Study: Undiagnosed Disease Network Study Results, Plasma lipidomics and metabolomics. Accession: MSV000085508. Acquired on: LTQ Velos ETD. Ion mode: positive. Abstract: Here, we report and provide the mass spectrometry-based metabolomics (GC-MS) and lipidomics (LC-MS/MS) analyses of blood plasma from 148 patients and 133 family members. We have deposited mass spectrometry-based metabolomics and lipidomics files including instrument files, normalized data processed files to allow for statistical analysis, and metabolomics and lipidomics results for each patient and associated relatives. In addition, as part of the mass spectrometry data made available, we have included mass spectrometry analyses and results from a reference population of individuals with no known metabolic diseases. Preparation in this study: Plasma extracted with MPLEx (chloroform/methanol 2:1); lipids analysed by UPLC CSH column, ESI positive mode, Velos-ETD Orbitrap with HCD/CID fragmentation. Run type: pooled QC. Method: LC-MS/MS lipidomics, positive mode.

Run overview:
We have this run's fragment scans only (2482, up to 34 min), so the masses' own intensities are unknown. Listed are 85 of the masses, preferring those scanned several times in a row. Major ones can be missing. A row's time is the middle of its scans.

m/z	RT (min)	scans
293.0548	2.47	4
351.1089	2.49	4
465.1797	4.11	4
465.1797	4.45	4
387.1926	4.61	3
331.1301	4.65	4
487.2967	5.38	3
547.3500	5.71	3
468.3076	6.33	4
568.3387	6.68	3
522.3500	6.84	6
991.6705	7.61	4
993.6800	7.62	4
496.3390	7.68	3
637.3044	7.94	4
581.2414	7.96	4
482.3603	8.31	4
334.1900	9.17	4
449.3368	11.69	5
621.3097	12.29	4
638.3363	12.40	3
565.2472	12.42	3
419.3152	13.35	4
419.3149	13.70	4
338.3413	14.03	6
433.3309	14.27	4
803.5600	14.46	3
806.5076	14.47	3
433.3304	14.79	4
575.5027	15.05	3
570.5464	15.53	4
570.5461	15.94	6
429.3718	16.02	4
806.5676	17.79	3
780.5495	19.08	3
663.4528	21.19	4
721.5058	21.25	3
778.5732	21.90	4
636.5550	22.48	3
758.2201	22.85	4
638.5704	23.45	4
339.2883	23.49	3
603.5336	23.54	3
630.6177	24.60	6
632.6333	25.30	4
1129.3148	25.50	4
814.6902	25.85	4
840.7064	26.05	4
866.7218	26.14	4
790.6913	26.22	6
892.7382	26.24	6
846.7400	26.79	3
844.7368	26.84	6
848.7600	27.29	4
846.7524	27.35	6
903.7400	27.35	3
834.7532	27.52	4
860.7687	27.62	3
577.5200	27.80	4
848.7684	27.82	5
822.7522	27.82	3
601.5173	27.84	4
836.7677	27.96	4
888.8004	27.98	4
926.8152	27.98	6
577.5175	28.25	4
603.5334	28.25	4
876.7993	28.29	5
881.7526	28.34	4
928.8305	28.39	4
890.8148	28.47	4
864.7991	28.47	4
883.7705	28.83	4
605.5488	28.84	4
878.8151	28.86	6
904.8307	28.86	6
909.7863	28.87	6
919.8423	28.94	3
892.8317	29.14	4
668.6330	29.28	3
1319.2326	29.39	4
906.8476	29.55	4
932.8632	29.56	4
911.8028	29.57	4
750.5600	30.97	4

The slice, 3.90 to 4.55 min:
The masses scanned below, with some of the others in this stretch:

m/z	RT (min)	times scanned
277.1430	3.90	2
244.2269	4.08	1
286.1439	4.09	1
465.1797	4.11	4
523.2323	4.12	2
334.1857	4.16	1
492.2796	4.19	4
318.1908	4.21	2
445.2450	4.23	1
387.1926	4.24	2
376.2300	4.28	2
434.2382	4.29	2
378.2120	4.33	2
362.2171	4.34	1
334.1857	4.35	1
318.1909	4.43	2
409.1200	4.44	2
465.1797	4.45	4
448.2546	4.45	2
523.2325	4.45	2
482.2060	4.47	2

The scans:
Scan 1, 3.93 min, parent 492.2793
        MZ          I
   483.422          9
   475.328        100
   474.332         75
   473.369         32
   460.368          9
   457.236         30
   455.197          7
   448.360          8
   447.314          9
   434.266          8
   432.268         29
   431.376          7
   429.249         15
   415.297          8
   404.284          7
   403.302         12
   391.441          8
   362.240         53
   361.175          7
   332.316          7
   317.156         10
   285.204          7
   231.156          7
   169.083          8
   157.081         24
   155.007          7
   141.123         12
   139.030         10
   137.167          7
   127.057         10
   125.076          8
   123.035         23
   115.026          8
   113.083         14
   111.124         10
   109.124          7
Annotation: The ion is C23H42NO10+. This scan alone may not settle the call.

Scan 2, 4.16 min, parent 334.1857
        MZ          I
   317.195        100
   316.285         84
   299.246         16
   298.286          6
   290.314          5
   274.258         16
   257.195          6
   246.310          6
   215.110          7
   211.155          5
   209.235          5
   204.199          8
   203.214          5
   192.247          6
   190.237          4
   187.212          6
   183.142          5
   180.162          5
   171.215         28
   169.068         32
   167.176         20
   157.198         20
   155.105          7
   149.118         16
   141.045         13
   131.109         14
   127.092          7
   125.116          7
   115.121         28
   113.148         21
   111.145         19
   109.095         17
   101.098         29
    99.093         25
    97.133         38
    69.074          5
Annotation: The ion is C15H28NO7+. This scan alone may not settle the call. Much of the strong signal is not assigned to this ion.

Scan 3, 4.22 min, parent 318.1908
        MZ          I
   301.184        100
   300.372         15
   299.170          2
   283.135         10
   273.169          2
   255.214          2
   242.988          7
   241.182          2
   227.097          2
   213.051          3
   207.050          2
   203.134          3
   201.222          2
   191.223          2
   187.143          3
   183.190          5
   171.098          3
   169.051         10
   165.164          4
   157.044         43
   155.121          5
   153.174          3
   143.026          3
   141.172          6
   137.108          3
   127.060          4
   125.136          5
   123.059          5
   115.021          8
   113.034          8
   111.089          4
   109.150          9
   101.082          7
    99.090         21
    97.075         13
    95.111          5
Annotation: The ion is C15H28NO6+. This scan alone may not settle the call. Much of the strong signal is not assigned to this ion.

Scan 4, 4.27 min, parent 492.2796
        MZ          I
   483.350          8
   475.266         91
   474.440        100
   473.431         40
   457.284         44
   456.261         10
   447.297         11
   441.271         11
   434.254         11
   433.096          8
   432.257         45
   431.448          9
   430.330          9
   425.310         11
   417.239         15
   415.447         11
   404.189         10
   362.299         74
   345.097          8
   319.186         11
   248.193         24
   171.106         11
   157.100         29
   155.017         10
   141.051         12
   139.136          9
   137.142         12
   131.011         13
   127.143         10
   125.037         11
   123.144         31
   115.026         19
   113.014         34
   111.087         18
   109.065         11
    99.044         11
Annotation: The ion is C23H42NO10+. This scan alone may not settle the call. Much of the strong signal is not assigned to this ion.

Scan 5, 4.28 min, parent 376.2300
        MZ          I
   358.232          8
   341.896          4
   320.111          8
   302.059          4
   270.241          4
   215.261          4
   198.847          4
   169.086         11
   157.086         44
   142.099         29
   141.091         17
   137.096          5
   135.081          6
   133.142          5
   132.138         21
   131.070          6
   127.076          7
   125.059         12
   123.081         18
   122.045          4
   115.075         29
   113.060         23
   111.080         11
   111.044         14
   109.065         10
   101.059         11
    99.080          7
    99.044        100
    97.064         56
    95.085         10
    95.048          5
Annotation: Formula candidates: C16H35NNaO7+, score 0.82. Top candidate: [M+Na]+ of C16H35NO7. Under C16H35NNaO7+: peaks explained: 169.086 C9H13O3+, 157.086 C8H13O3+, 141.091 C8H13O2+, 137.096 C9H13O+, 135.081 C9H11O+, 132.138 C7H18NO+, 131.070 C6H11O3+, 127.076 C7H11O2+, 125.059 C7H9O2+, 123.081 C8H11O+, 122.045 C3H8NO4+, 115.075 C6H11O2+, 113.060 C6H9O2+, 111.080 C7H11O+, 111.044 C6H7O2+, 109.065 C7H9O+, 101.059 C5H9O2+, 99.080 C6H11O+, 99.044 C5H7O2+, 97.064 C6H9O+, 95.085 C7H11+.

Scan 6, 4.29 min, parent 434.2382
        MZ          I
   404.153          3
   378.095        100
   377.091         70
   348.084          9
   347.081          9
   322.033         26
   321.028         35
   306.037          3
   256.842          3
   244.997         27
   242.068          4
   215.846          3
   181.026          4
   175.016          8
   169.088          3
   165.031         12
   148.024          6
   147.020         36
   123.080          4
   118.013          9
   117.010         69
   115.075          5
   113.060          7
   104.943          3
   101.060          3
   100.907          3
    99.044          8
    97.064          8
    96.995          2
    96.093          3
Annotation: Tentative composition C20H36NO9+. This scan alone may not settle the call.

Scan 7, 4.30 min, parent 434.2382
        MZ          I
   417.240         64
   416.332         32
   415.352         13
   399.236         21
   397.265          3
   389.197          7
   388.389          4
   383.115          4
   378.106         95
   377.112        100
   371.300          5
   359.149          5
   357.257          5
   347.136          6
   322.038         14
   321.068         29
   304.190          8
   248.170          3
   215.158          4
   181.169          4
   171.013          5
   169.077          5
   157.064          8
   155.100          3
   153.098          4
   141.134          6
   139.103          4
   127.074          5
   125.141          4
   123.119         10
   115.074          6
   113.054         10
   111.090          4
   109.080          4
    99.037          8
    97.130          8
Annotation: Tentative composition C20H36NO9+. This scan alone may not settle the call.

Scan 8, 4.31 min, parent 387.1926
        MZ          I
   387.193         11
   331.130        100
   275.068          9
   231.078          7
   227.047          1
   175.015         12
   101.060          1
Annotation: Mass differences fit C4H8 to 331.130. Formula candidates: C19H32O6P+, score 0.60; C24H28NaO3+, score 0.09. Under C19H32O6P+: assigned ions: 331.130 C15H24O6P+, 275.068 C11H16O6P+, 231.078 C10H16O4P+, 175.015 C6H8O4P+.

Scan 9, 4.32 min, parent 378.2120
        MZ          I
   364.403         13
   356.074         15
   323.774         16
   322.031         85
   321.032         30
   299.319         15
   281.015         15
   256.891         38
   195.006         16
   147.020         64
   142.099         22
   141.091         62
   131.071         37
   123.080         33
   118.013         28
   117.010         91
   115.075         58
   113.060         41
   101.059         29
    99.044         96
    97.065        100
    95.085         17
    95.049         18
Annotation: Tentative composition C17H32NO8+. This spectrum alone may not be enough to confirm it.
Peak formulas, by exact mass:
- m/z 95.049 C6H7O+
- m/z 95.085 C7H11+
- m/z 97.065 C6H9O+
- m/z 99.044 C5H7O2+
- m/z 101.059 C5H9O2+
- m/z 113.060 C6H9O2+
- m/z 115.075 C6H11O2+
- m/z 123.080 C8H11O+
- m/z 131.071 C6H11O3+
- m/z 141.091 C8H13O2+

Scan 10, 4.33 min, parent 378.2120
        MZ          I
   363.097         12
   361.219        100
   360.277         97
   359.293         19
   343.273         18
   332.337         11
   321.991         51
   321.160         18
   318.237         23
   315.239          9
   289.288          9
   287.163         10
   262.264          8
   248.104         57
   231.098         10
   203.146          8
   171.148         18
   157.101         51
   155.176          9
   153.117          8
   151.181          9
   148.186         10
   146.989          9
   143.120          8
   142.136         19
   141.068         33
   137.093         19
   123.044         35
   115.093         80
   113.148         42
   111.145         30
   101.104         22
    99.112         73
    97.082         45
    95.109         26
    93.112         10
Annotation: Small ions: 157.101 C12H13+, 123.044 C7H7O2+.

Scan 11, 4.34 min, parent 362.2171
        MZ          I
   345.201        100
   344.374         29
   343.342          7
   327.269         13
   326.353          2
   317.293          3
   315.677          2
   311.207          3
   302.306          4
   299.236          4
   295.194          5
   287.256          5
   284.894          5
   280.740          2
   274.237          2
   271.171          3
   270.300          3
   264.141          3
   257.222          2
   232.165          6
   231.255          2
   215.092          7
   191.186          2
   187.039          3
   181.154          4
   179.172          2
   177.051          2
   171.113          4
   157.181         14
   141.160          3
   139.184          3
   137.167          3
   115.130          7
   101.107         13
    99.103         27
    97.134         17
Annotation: The ion is C17H32NO7+. This scan alone may not settle the call. Much of the strong signal is not assigned to this ion.

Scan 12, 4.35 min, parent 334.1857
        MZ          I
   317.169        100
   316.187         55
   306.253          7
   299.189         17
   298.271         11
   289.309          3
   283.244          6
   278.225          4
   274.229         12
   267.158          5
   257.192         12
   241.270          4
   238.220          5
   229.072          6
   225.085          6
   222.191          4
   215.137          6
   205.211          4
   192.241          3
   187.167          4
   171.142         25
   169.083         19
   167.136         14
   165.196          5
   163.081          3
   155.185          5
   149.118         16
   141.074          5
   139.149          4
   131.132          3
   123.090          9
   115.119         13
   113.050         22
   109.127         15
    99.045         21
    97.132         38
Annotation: The ion is C15H28NO7+. This scan alone may not settle the call. Much of the strong signal is not assigned to this ion.

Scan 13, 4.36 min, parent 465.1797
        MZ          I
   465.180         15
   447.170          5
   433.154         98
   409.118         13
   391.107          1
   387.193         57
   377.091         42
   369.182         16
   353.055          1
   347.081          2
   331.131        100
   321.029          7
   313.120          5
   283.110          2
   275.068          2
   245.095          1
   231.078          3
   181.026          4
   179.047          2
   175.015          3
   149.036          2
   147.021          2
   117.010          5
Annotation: Mass differences fit CH4O to 433.154, C4H8 to 409.118. Formula candidates: C20H35O8P2+, score 0.78. Top candidate: [M+H]+ of C20H34O8P2. Under C20H35O8P2+: peaks explained: 447.170 C20H33O7P2+, 433.154 C19H31O7P2+, 409.118 C16H27O8P2+, 377.091 C15H23O7P2+, 369.182 C19H30O5P+, 321.029 C11H15O7P2+, 313.120 C15H22O5P+, 181.026 C5H10O5P+.

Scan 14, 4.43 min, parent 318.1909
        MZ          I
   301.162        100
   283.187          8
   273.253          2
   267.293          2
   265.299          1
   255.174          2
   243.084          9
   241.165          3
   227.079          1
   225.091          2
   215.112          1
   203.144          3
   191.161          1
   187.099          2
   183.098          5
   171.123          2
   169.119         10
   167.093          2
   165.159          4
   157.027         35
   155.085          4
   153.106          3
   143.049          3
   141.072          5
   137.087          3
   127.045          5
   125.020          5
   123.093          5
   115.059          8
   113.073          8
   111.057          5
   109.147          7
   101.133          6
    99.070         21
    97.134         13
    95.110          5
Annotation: The ion is C15H28NO6+. This scan alone may not settle the call.

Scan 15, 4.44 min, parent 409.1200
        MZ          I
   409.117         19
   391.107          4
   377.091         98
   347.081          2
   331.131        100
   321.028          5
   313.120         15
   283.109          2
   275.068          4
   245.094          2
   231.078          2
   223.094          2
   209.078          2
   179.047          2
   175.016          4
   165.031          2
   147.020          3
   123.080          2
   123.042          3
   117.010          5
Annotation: Likely metal adduct ion.

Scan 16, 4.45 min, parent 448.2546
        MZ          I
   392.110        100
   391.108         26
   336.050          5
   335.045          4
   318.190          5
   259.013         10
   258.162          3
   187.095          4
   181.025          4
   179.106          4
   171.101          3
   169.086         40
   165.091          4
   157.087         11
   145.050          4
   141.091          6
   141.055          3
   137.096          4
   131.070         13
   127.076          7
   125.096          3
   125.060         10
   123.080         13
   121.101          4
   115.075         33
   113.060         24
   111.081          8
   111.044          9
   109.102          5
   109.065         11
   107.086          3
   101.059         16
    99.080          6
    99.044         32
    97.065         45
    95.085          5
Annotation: Small ions: 141.091 C8H13O2+, 131.070 C6H11O3+, 125.060 C7H9O2+, 123.080 C8H11O+, 115.075 C6H11O2+, 113.060 C6H9O2+, 111.081 C7H11O+, 111.044 C6H7O2+, 109.065 C7H9O+, 101.059 C5H9O2+, 99.080 C6H11O+, 99.044 C5H7O2+, 97.065 C6H9O+.

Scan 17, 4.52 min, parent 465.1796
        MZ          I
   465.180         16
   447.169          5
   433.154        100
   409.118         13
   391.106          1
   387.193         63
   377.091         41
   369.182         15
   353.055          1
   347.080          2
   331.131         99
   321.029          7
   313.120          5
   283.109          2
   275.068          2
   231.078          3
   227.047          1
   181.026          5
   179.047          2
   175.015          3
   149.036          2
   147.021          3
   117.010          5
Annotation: Mass differences fit CH4O to 433.154, C4H8 to 409.118. Formula candidates: C20H35O8P2+, score 0.79. Top candidate: [M+H]+ of C20H34O8P2. Under C20H35O8P2+: fragment formulas: 447.169 C20H33O7P2+, 433.154 C19H31O7P2+, 409.118 C16H27O8P2+, 377.091 C15H23O7P2+, 369.182 C19H30O5P+, 321.029 C11H15O7P2+, 313.120 C15H22O5P+, 181.026 C5H10O5P+.

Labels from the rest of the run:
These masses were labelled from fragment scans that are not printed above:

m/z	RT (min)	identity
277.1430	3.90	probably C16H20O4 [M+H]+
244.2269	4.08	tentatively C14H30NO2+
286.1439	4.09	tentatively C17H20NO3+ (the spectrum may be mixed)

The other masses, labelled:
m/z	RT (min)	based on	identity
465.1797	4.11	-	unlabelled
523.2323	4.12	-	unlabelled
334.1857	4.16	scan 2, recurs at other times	probably C15H28NO7+ (the spectrum may be mixed) (perhaps background, or a peak's tail)
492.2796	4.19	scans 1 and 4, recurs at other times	probably C23H42NO10+ (perhaps background, or a peak's tail)
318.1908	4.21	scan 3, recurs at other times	probably C15H28NO6+ (the spectrum may be mixed) (perhaps background, or a peak's tail)
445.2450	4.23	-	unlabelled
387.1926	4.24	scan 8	unlabelled
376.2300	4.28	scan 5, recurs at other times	unlabelled (perhaps background, or a peak's tail)
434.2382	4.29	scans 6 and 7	tentatively C20H36NO9+
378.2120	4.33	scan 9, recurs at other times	tentatively C17H32NO8+ (perhaps background, or a peak's tail)
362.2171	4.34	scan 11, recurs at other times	probably C17H32NO7+ (the spectrum may be mixed) (perhaps background, or a peak's tail)
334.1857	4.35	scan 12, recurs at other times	probably C15H28NO7+ (the spectrum may be mixed) (perhaps background, or a peak's tail)
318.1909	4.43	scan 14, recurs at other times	probably C15H28NO6+ (perhaps background, or a peak's tail)
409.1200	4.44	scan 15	probably a metal adduct ion
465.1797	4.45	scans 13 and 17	unlabelled
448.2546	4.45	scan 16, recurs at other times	unlabelled (perhaps background, or a peak's tail)
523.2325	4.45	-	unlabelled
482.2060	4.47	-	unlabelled